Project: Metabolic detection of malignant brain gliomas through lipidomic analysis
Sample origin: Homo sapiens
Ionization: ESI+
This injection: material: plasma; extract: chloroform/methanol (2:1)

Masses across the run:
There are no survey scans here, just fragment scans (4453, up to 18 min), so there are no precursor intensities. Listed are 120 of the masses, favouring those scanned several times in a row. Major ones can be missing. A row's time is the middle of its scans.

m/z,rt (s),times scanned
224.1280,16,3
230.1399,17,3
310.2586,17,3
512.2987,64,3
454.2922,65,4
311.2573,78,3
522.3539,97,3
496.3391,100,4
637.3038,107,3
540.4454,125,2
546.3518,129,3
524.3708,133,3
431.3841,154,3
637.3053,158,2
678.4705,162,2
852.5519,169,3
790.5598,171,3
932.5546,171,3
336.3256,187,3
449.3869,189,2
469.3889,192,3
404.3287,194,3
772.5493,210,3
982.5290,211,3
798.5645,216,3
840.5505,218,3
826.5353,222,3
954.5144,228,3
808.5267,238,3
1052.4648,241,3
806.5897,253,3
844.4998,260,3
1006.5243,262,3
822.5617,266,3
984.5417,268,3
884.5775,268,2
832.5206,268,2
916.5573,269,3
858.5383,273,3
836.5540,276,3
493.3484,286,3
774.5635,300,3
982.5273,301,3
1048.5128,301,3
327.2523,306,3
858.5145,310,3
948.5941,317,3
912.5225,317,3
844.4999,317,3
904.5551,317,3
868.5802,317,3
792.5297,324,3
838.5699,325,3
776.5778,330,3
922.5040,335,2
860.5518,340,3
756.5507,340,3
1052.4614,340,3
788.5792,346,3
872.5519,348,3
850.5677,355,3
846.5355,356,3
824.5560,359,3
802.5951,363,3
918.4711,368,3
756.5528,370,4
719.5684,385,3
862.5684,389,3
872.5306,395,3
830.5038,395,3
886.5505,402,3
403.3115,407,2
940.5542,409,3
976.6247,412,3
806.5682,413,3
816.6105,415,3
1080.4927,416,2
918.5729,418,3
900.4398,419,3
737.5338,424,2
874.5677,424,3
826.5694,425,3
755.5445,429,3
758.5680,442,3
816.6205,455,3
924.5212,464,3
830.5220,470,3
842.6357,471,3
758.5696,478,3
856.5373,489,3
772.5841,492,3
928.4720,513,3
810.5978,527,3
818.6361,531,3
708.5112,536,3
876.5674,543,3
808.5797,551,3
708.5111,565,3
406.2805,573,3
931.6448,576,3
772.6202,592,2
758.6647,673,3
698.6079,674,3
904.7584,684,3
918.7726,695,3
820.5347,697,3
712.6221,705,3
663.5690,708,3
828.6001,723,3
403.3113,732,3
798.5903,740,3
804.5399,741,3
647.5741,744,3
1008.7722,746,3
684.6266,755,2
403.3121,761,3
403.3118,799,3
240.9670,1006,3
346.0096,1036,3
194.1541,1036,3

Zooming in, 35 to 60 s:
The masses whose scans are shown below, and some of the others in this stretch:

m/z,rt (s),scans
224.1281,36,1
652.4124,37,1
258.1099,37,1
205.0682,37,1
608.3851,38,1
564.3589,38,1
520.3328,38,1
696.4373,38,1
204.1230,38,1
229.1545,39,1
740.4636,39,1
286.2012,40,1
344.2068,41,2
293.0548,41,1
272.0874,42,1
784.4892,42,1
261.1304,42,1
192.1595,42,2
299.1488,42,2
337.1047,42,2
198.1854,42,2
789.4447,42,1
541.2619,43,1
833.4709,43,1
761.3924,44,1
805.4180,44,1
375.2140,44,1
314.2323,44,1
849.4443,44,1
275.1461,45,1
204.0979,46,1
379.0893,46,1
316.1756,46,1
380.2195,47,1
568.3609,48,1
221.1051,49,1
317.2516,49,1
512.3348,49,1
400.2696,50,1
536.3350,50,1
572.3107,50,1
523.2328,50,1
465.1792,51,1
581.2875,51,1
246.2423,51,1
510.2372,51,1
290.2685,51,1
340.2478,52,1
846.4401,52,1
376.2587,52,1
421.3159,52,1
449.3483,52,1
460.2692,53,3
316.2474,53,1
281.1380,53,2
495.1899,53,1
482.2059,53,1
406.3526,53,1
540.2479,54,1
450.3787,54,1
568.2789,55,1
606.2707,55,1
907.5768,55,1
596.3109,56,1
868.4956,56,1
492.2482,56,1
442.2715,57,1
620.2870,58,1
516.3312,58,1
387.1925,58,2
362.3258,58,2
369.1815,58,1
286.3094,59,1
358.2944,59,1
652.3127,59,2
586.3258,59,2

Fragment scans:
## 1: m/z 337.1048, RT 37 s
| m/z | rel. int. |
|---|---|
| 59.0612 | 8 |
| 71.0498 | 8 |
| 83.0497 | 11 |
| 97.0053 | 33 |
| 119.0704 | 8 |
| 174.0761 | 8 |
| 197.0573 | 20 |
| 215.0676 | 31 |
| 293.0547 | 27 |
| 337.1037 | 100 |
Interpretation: Ion C15H22KO6+, likely [M+K]+ of C15H22O6; structure open. This ion alone may not settle the call. Confidence 0.84.

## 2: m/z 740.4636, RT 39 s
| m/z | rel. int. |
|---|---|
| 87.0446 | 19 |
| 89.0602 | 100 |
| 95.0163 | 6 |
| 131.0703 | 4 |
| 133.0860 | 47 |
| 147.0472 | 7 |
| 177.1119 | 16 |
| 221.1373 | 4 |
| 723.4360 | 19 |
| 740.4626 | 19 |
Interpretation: [M+NH4]+ of C32H66O17, probably HO-PEG16-OH, OCCOCCOCCOCCOCCOCCOCCOCCOCCOCCOCCOCCOCCOCCOCCOCCO. Confidence 0.81. Class: Organooxygen compounds.
Chance of each structure for C32H66O17 [M+NH4]+: 0.81 HO-PEG16-OH, OCCOCCOCCOCCOCCOCCOCCOCCOCCOCCOCCOCCOCCOCCOCCOCCO | 0.19 not listed

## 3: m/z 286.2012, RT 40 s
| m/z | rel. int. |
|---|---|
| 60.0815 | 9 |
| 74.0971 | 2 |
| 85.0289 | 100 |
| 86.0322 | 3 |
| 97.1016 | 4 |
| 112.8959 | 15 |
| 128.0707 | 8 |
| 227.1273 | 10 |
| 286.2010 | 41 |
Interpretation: Assigned ions: 227.1273 C12H19O4+, 128.0707 C6H10NO2+, 85.0289 C4H5O2+, 60.0815 C3H10N+. Fragments are those of a acylcarnitine. Mass fits CAR 8:1, C15H27NO4, as [M+H]+.

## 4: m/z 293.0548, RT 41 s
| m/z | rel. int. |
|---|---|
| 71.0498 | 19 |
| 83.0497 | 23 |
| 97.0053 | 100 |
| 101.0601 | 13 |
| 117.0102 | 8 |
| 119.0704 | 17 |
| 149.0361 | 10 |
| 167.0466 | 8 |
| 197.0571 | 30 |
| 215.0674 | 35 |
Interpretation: Assigned product ions: 197.0571 C6H14O5P+, 97.0053 CH6O3P+, 83.0497 C5H7O+. Ion C7H19O8P2+, likely [M+H]+ of C7H18O8P2; structure open. Confidence 0.95. Class: Organic phosphonic acids and derivatives.
Chance of each structure for C7H18O8P2 [M+H]+: 0.46 CP(=O)(O)OCC(CO)(CO)COP(C)(=O)O | 0.54 not listed

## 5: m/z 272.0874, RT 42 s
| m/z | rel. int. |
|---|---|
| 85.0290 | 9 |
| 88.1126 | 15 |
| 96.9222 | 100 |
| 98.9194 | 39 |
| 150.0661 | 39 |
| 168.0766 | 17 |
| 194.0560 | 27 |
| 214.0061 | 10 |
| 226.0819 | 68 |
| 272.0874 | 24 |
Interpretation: Losses from the precursor: CH2O2 to 226.0819. Ion C10H14N3O6+, likely [M+H]+ of C10H13N3O6; structure open.

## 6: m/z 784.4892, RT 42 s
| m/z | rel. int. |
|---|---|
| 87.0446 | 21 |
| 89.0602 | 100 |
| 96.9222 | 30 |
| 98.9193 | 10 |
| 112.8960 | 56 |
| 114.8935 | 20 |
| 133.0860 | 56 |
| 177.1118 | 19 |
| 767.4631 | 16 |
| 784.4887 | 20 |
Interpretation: Fragment formulas: 767.4631 C34H71O18+, 177.1118 C8H17O4+, 133.0860 C6H13O3+, 89.0602 C4H9O2+, 87.0446 C4H7O2+. [M+NH4]+ of C34H70O18: HO-PEG17-OH, OCCOCCOCCOCCOCCOCCOCCOCCOCCOCCOCCOCCOCCOCCOCCOCCOCCO. Confidence 0.99. Class: Organooxygen compounds.
Chance of each structure for C34H70O18 [M+NH4]+: 0.99 HO-PEG17-OH, OCCOCCOCCOCCOCCOCCOCCOCCOCCOCCOCCOCCOCCOCCOCCOCCOCCO | 0.01 not listed

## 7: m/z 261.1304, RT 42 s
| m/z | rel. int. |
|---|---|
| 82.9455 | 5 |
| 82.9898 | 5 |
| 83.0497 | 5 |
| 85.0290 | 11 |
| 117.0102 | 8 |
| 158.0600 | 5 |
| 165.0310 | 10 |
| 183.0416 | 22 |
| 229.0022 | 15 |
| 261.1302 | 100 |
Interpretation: No annotation.

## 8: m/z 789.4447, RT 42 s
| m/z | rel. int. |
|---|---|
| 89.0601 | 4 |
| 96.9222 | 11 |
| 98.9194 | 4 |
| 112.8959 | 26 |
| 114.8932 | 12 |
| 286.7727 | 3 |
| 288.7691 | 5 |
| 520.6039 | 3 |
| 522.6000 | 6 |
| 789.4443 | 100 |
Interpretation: Appears at about the same time as scan 6, and together they fit one molecule, C34H70O18, as [M+NH4]+ there and [M+Na]+ here. So this ion is probably C34H70NaO18+.

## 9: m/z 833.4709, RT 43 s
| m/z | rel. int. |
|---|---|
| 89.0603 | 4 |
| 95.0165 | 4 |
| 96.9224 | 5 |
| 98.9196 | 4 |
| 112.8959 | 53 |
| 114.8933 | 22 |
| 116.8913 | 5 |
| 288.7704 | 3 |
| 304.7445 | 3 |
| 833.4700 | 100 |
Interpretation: Tentative composition C36H74NaO19+. This ion alone may not settle the call.

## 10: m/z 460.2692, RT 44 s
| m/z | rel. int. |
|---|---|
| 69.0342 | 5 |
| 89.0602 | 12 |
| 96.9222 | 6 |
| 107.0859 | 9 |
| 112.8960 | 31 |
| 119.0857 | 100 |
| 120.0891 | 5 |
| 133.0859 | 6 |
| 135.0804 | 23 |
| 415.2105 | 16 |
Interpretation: Low-mass fragments fit 119.0857 C9H11+, 107.0859 C8H11+, 89.0602 C4H9O2+.

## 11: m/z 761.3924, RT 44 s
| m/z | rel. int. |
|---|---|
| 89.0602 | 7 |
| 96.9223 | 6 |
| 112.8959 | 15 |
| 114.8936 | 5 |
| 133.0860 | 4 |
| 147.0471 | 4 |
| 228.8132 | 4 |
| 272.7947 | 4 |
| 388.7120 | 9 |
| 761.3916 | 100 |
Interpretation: Comes out with scan 2, and together they fit one molecule, C32H66O17, as [M+NH4]+ there and [M+K]+ here. So this ion is probably C32H66KO17+.

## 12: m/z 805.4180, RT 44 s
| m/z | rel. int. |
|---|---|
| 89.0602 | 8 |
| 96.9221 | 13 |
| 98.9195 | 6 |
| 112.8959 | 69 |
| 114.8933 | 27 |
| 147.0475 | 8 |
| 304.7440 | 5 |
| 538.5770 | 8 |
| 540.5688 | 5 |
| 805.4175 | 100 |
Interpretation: Appears at about the same time as scan 6, and the two masses fit one molecule, C34H70O18, as [M+NH4]+ there and [M+K]+ here. So this ion is probably C34H70KO18+.

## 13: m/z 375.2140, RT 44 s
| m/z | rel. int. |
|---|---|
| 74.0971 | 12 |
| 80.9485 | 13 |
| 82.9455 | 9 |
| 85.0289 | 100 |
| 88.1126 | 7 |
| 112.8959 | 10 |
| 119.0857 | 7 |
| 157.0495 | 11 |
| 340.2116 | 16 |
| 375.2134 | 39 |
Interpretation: Tentative composition C22H31O5+. This scan alone may not settle the call. Confidence 0.59.
Chance of each structure for C22H30O5 [M+H]+: 0.26 methylprednisolone, CC1CC2C(C(O)CC3(C)C2CCC3(O)C(=O)CO)C2(C)C=CC(=O)C=C12 | 0.07 C=C1CC2(C)C(=CC1=O)CCC1C2C(O)CC2(C)C1CCC2(O)C(=O)CO | 0.07 CC1=CC(=O)C=C2CCC3C(C(O)CC4(C)C3CCC4(O)C(=O)CO)C12C | 0.60 not listed

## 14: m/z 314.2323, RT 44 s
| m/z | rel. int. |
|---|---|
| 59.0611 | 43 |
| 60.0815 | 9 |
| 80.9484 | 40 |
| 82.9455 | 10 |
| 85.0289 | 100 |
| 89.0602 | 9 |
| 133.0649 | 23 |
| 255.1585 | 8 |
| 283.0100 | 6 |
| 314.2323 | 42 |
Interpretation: Fragment formulas: 255.1585 C14H23O4+, 133.0649 C9H9O+, 85.0289 C4H5O2+, 60.0815 C3H10N+. Fragments are those of a acylcarnitine. Mass fits CAR 10:1, C17H31NO4, as [M+H]+.

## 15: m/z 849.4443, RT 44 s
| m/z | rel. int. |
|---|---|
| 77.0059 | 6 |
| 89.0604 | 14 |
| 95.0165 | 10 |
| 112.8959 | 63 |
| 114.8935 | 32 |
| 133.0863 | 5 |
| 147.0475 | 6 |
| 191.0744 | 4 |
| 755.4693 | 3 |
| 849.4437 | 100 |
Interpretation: Tentative composition C36H74KO19+. This ion alone may not settle the call.

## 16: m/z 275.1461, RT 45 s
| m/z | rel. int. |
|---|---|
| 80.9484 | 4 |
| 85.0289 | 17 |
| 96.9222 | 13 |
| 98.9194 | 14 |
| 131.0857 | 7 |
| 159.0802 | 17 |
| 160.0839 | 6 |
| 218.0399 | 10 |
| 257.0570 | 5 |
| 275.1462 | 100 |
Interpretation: Low-mass fragments fit 131.0857 C10H11+.

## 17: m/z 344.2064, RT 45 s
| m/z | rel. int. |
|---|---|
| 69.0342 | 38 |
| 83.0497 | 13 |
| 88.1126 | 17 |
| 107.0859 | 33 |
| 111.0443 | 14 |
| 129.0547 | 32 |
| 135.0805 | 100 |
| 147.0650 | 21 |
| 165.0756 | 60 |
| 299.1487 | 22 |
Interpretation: Losses from the precursor: C2H7N to 299.1487. Tentative composition C17H30NO6+. Confidence 0.64.

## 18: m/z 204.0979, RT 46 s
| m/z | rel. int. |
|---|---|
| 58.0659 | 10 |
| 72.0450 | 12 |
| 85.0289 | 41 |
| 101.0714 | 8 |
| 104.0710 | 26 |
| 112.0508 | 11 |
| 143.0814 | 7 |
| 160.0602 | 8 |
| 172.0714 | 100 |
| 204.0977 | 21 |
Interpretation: The ion is C7H14N3O4+. Confidence 0.94. Class: Carboxylic acids and derivatives.

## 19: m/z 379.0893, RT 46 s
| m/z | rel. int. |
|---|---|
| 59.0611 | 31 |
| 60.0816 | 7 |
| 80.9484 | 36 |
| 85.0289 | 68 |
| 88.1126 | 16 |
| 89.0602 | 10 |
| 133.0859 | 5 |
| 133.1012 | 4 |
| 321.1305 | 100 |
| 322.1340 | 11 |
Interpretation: Reads as metal adduct ion. Confidence 0.50.

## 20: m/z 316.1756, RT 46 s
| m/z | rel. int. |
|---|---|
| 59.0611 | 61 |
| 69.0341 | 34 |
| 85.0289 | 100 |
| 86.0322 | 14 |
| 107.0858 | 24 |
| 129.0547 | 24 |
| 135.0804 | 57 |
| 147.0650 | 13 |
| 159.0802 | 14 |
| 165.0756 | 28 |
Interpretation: Lipid: CAR 8:2;O2 (C15H25NO6, [M+H]+).

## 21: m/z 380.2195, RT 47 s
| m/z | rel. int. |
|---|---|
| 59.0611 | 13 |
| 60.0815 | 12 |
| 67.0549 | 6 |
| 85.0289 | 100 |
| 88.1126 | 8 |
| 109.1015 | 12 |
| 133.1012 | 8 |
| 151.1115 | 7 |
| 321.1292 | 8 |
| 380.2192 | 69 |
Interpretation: Low-mass fragments fit 133.1012 C10H13+, 109.1015 C8H13+, 85.0289 C4H5O2+, 60.0815 C3H10N+, 59.0611 C2H7N2+.

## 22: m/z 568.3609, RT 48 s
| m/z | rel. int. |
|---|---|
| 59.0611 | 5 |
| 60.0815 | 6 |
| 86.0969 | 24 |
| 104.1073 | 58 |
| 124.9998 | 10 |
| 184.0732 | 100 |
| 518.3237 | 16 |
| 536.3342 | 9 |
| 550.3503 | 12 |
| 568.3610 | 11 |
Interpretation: Fragment formulas: 550.3503 C27H53NO8P+, 536.3342 C26H51NO8P+, 518.3237 C26H49NO7P+, 124.9998 C2H6O4P+, 104.1073 C5H14NO+, 86.0969 C5H12N+. Ion C27H55NO9P+, likely [M+H]+ of C27H54NO9P; structure open. Confidence 0.99. Class: Glycerophospholipids.
Chance of each structure for C27H54NO9P [M+H]+: 0.14 COC(=O)CCCCCCCCCCCCCCCCC(=O)OCC(O)COP(=O)([O-])OCC[N+](C)(C)C (in silico) | 0.86 not listed

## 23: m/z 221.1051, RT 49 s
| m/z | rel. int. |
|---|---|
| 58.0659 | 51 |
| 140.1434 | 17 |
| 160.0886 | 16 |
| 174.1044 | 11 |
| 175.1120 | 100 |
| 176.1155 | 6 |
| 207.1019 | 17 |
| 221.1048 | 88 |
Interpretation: Low-mass fragments fit 140.1434 C9H18N+, 58.0659 C3H8N+.

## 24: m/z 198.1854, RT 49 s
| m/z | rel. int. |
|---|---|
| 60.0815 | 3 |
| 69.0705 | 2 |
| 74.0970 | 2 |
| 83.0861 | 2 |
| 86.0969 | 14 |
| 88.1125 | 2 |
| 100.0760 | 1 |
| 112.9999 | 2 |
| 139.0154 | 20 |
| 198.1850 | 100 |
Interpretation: Tentative composition C12H24NO+. This scan alone may not settle the call. Confidence 0.73.

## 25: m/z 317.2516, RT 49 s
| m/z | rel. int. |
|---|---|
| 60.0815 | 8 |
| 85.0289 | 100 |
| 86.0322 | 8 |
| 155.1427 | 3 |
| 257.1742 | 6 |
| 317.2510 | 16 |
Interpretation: Tentative composition C17H34NO4+. What was isolated is the M+1 isotope of that ion. Confidence 0.74.

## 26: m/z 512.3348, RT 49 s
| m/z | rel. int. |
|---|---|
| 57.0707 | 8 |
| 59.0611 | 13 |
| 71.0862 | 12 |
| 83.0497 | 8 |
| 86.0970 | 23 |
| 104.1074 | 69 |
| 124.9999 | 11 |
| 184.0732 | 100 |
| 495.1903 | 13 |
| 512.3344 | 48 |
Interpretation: Assigned ions: 104.1074 C5H14NO+, 86.0970 C5H12N+. A weak lead: LPC 16:0;O, C24H50NO8P, [M+H]+. Confidence 0.93.

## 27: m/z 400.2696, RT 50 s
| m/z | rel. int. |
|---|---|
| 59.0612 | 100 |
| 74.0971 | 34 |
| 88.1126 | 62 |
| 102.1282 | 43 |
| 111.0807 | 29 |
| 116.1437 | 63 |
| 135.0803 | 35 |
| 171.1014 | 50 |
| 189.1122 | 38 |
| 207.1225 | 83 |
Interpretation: Low-mass fragments fit 116.1437 C7H18N+, 102.1282 C6H16N+, 88.1126 C5H14N+, 74.0971 C4H12N+, 59.0612 C2H7N2+.

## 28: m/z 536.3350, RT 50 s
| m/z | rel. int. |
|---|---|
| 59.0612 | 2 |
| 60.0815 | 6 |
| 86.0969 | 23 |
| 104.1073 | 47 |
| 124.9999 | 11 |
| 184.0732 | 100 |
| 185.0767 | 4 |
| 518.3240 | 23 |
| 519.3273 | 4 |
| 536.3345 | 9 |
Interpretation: A weak lead: LPC 18:2;O, C26H50NO8P, [M+H]+. Confidence 0.95.

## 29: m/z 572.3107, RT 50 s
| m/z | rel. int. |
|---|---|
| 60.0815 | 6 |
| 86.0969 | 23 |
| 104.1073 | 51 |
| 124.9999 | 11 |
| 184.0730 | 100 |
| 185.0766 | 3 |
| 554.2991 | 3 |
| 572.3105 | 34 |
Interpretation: Low-mass fragments fit 104.1073 C5H14NO+, 86.0969 C5H12N+, 60.0815 C3H10N+.

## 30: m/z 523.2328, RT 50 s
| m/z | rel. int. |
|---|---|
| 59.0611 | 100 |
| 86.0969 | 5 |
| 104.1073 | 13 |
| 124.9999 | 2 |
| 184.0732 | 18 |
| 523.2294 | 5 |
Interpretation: Tentative composition C22H41N2O8P2+. This ion alone may not settle the call. Confidence 0.67.

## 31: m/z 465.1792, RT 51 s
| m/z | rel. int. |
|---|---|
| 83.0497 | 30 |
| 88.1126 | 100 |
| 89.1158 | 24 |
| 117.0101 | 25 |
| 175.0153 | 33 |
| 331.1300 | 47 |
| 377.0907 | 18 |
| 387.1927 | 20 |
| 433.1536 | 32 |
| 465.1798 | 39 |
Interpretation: Losses from the precursor: CH4O to 433.1536. Tentative composition C20H35O8P2+. This ion alone may not settle the call.

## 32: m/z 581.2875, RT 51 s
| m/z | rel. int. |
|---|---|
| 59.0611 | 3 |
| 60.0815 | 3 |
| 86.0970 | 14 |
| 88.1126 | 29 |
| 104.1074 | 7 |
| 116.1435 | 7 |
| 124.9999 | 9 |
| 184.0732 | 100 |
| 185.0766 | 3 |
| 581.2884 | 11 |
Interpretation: Low-mass fragments fit 116.1435 C7H18N+, 104.1074 C5H14NO+, 88.1126 C5H14N+, 86.0970 C5H12N+.

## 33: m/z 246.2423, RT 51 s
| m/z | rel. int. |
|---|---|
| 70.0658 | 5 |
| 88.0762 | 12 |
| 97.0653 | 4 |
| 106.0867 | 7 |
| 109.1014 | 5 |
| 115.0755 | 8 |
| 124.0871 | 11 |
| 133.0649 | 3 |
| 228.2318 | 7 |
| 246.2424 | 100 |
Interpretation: Assigned product ions: 228.2318 C14H30NO+, 115.0755 C6H11O2+, 109.1014 C8H13+, 97.0653 C6H9O+. The ion is C14H32NO2+. Confidence 1.00.

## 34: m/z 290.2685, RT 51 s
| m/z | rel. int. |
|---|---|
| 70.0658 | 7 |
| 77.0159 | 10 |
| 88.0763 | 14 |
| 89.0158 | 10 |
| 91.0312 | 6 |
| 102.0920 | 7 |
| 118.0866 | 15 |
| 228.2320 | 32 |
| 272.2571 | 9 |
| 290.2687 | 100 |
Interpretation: Assigned ions: 228.2320 C14H30NO+, 118.0866 C5H12NO2+, 88.0763 C4H10NO+, 70.0658 C4H8N+. Tentative composition C16H36NO3+. Confidence 0.89.

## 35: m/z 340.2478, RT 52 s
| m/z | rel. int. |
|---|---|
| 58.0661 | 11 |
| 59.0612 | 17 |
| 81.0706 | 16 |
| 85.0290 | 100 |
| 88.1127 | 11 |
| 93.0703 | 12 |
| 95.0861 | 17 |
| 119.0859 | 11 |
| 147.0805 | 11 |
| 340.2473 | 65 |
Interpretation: Tentative composition C19H34NO4+. Confidence 0.76.

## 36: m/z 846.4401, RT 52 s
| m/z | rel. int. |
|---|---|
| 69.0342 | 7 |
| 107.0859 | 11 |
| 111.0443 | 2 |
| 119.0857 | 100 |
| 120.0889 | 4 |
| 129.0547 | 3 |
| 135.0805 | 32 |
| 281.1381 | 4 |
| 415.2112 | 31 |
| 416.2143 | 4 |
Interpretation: Low-mass fragments fit 119.0857 C9H11+, 107.0859 C8H11+, 69.0342 C4H5O+.

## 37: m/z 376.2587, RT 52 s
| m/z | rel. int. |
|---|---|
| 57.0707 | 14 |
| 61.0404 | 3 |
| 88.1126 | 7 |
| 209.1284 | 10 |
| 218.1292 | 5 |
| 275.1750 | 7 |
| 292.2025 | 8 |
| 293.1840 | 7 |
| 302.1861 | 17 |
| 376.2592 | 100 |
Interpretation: The ion is C21H34N3O3+. This scan alone may not settle the call. Confidence 0.92.

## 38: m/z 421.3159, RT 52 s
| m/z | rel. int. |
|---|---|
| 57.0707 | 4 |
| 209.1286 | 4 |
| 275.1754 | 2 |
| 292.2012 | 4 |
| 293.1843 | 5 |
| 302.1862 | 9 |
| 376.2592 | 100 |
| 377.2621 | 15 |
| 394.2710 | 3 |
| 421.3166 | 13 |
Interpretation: Losses from the precursor: C2H7N to 376.2592. Candidate ion formulas, none certain: C23H41N4O3+ 0.17.

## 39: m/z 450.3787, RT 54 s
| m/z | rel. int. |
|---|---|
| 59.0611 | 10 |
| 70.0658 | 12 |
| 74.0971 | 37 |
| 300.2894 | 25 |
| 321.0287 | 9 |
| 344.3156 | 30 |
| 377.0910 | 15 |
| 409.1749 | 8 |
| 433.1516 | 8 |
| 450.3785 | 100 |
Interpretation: Peaks explained: 344.3156 C20H42NO3+, 300.2894 C18H38NO2+, 74.0971 C4H12N+. Tentatively CCCCCCCCCCCCN(CCOCCOCCO)CCOCCOCCO or a related isomer (C24H51NO6, [M+H]+). Confidence 0.50.
Chance of each structure for C24H51NO6 [M+H]+: 0.28 CCCCCCCCCCCCN(CCOCCOCCO)CCOCCOCCO | 0.06 CCCCCCCCCCCCN(CCOCCO)CCOCCOCCOCCO (in silico) | 0.66 not listed

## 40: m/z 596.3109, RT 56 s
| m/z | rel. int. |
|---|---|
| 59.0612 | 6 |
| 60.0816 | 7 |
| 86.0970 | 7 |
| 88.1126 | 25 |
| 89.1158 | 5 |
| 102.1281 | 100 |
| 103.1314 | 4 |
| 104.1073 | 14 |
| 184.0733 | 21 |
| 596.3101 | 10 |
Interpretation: Tentative composition C26H53ClNNaO8P+. This ion alone may not settle the call. Confidence 0.50.

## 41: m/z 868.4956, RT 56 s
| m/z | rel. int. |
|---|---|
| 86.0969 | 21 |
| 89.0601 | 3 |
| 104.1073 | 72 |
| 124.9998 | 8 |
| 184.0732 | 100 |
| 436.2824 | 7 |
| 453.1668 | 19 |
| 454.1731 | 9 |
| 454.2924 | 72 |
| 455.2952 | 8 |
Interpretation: Low-mass fragments fit 104.1073 C5H14NO+, 86.0969 C5H12N+.

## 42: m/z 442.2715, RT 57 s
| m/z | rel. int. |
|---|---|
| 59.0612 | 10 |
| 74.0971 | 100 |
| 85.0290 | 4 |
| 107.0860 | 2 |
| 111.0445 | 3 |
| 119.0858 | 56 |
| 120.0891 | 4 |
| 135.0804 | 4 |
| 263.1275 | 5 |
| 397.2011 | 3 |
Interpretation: Low-mass fragments fit 119.0858 C9H11+, 74.0971 C4H12N+, 59.0612 C2H7N2+. Candidate ion formulas, none certain: C22H40N3O4S+ 0.08.

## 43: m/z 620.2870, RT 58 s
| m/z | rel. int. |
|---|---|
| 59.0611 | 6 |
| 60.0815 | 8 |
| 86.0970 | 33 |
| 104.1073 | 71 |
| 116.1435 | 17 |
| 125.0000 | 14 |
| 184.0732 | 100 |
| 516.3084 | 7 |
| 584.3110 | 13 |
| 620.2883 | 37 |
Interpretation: Losses from the precursor: HCl to 584.3110. Low-mass fragments fit 116.1435 C7H18N+, 104.1073 C5H14NO+, 86.0970 C5H12N+, 60.0815 C3H10N+, 59.0611 C2H7N2+.

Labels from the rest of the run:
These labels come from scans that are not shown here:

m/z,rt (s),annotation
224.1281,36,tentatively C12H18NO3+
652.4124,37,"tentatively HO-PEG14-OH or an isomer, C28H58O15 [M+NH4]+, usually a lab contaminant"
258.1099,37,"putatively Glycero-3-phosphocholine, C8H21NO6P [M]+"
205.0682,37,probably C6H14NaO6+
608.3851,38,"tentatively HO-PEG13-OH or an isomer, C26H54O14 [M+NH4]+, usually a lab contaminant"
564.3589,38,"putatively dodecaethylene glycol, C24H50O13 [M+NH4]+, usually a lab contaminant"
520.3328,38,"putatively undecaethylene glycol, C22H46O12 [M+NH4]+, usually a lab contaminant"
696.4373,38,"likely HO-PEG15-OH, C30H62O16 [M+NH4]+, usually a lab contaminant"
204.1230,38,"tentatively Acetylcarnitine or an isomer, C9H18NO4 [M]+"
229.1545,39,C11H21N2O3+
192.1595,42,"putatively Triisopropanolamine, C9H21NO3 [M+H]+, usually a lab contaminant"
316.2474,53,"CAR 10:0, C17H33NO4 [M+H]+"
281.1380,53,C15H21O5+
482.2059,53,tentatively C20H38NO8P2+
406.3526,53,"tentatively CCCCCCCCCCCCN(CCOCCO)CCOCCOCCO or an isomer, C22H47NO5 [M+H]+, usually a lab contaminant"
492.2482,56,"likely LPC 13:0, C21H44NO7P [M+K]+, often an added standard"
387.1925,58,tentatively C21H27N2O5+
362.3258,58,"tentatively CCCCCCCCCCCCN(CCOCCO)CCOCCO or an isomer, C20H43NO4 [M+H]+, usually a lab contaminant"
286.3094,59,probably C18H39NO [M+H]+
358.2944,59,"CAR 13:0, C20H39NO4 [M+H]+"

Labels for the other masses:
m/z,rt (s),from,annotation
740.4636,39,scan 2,"likely HO-PEG16-OH, C32H66O17 [M+NH4]+, usually a lab contaminant"
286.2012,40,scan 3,"CAR 8:1, C15H27NO4 [M+H]+"
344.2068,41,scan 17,tentatively C17H30NO6+
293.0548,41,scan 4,probably C7H18O8P2 [M+H]+
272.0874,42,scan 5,probably C10H13N3O6 [M+H]+
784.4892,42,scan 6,"HO-PEG17-OH, C34H70O18 [M+NH4]+, usually a lab contaminant"
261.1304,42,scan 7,unassigned
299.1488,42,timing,probably [M+H-NH3]+ of the molecule that gives 316.1756 (CAR 8:2;O2)
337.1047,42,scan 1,probably C15H22O6 [M+K]+
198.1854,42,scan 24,tentatively C12H24NO+
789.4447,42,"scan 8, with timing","probably [M+Na]+ of the molecule that gives 784.4892 (HO-PEG17-OH), usually a lab contaminant"
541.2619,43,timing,"probably [M+K]+ of the molecule that gives 520.3328 (putatively undecaethylene glycol), usually a lab contaminant"
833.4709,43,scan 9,tentatively C36H74NaO19+
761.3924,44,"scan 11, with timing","probably [M+K]+ of the molecule that gives 740.4636 (likely HO-PEG16-OH), usually a lab contaminant"
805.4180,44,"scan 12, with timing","probably [M+K]+ of the molecule that gives 784.4892 (HO-PEG17-OH), usually a lab contaminant"
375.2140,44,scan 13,tentatively C22H31O5+
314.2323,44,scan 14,"CAR 10:1, C17H31NO4 [M+H]+"
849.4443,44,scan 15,tentatively C36H74KO19+
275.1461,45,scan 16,unassigned
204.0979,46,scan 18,C7H14N3O4+
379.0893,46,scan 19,probably a metal adduct ion
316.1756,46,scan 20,"CAR 8:2;O2, C15H25NO6 [M+H]+"
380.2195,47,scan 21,unassigned
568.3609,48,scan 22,probably C27H54NO9P [M+H]+
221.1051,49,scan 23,unassigned
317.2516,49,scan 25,perhaps an isotope peak of C17H34NO4+
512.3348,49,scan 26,"tentatively LPC 16:0;O, C24H50NO8P [M+H]+"
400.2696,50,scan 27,unassigned
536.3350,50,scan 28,"tentatively LPC 18:2;O, C26H50NO8P [M+H]+"
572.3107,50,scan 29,unassigned
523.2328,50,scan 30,tentatively C22H41N2O8P2+
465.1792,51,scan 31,tentatively C20H35O8P2+
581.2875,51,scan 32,unassigned
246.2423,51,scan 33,C14H32NO2+
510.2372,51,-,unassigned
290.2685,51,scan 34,tentatively C16H36NO3+
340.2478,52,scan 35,tentatively C19H34NO4+
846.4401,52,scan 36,unassigned
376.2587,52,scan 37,probably C21H34N3O3+
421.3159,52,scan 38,unassigned
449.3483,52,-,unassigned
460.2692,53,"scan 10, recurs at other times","unassigned (perhaps background, or a peak's tail)"
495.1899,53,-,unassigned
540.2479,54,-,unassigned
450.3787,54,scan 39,"tentatively CCCCCCCCCCCCN(CCOCCOCCO)CCOCCOCCO or an isomer, C24H51NO6 [M+H]+, usually a lab contaminant"
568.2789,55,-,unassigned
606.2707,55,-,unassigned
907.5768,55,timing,"probably [2M+H]+ of the molecule that gives 492.2482 (likely LPC 13:0), often an added standard"
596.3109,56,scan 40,tentatively C26H53ClNNaO8P+
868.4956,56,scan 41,unassigned
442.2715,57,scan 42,unassigned
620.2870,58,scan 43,unassigned
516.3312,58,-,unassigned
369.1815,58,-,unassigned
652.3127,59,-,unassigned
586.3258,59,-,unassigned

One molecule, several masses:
- At 38 s, 2 masses probably come from one molecule, putatively undecaethylene glycol (C22H46O12), usually a lab contaminant: 520.3328 [M+NH4]+ and 541.2619 [M+K]+.
- At 39 s, 2 masses probably come from one molecule, likely HO-PEG16-OH (C32H66O17), usually a lab contaminant: 740.4636 [M+NH4]+ and 761.3924 [M+K]+.
- At 42 s, 3 masses probably come from one molecule, HO-PEG17-OH (C34H70O18), usually a lab contaminant: 784.4892 [M+NH4]+, 789.4447 [M+Na]+ and 805.4180 [M+K]+.
- At 46 s, 2 masses probably come from one molecule, CAR 8:2;O2 (C15H25NO6): 316.1756 [M+H]+ and 299.1488 [M+H-NH3]+.
- At 56 s, 2 masses probably come from one molecule, likely LPC 13:0 (C21H44NO7P), often an added standard: 492.2482 [M+K]+ and 907.5768 [2M+H]+.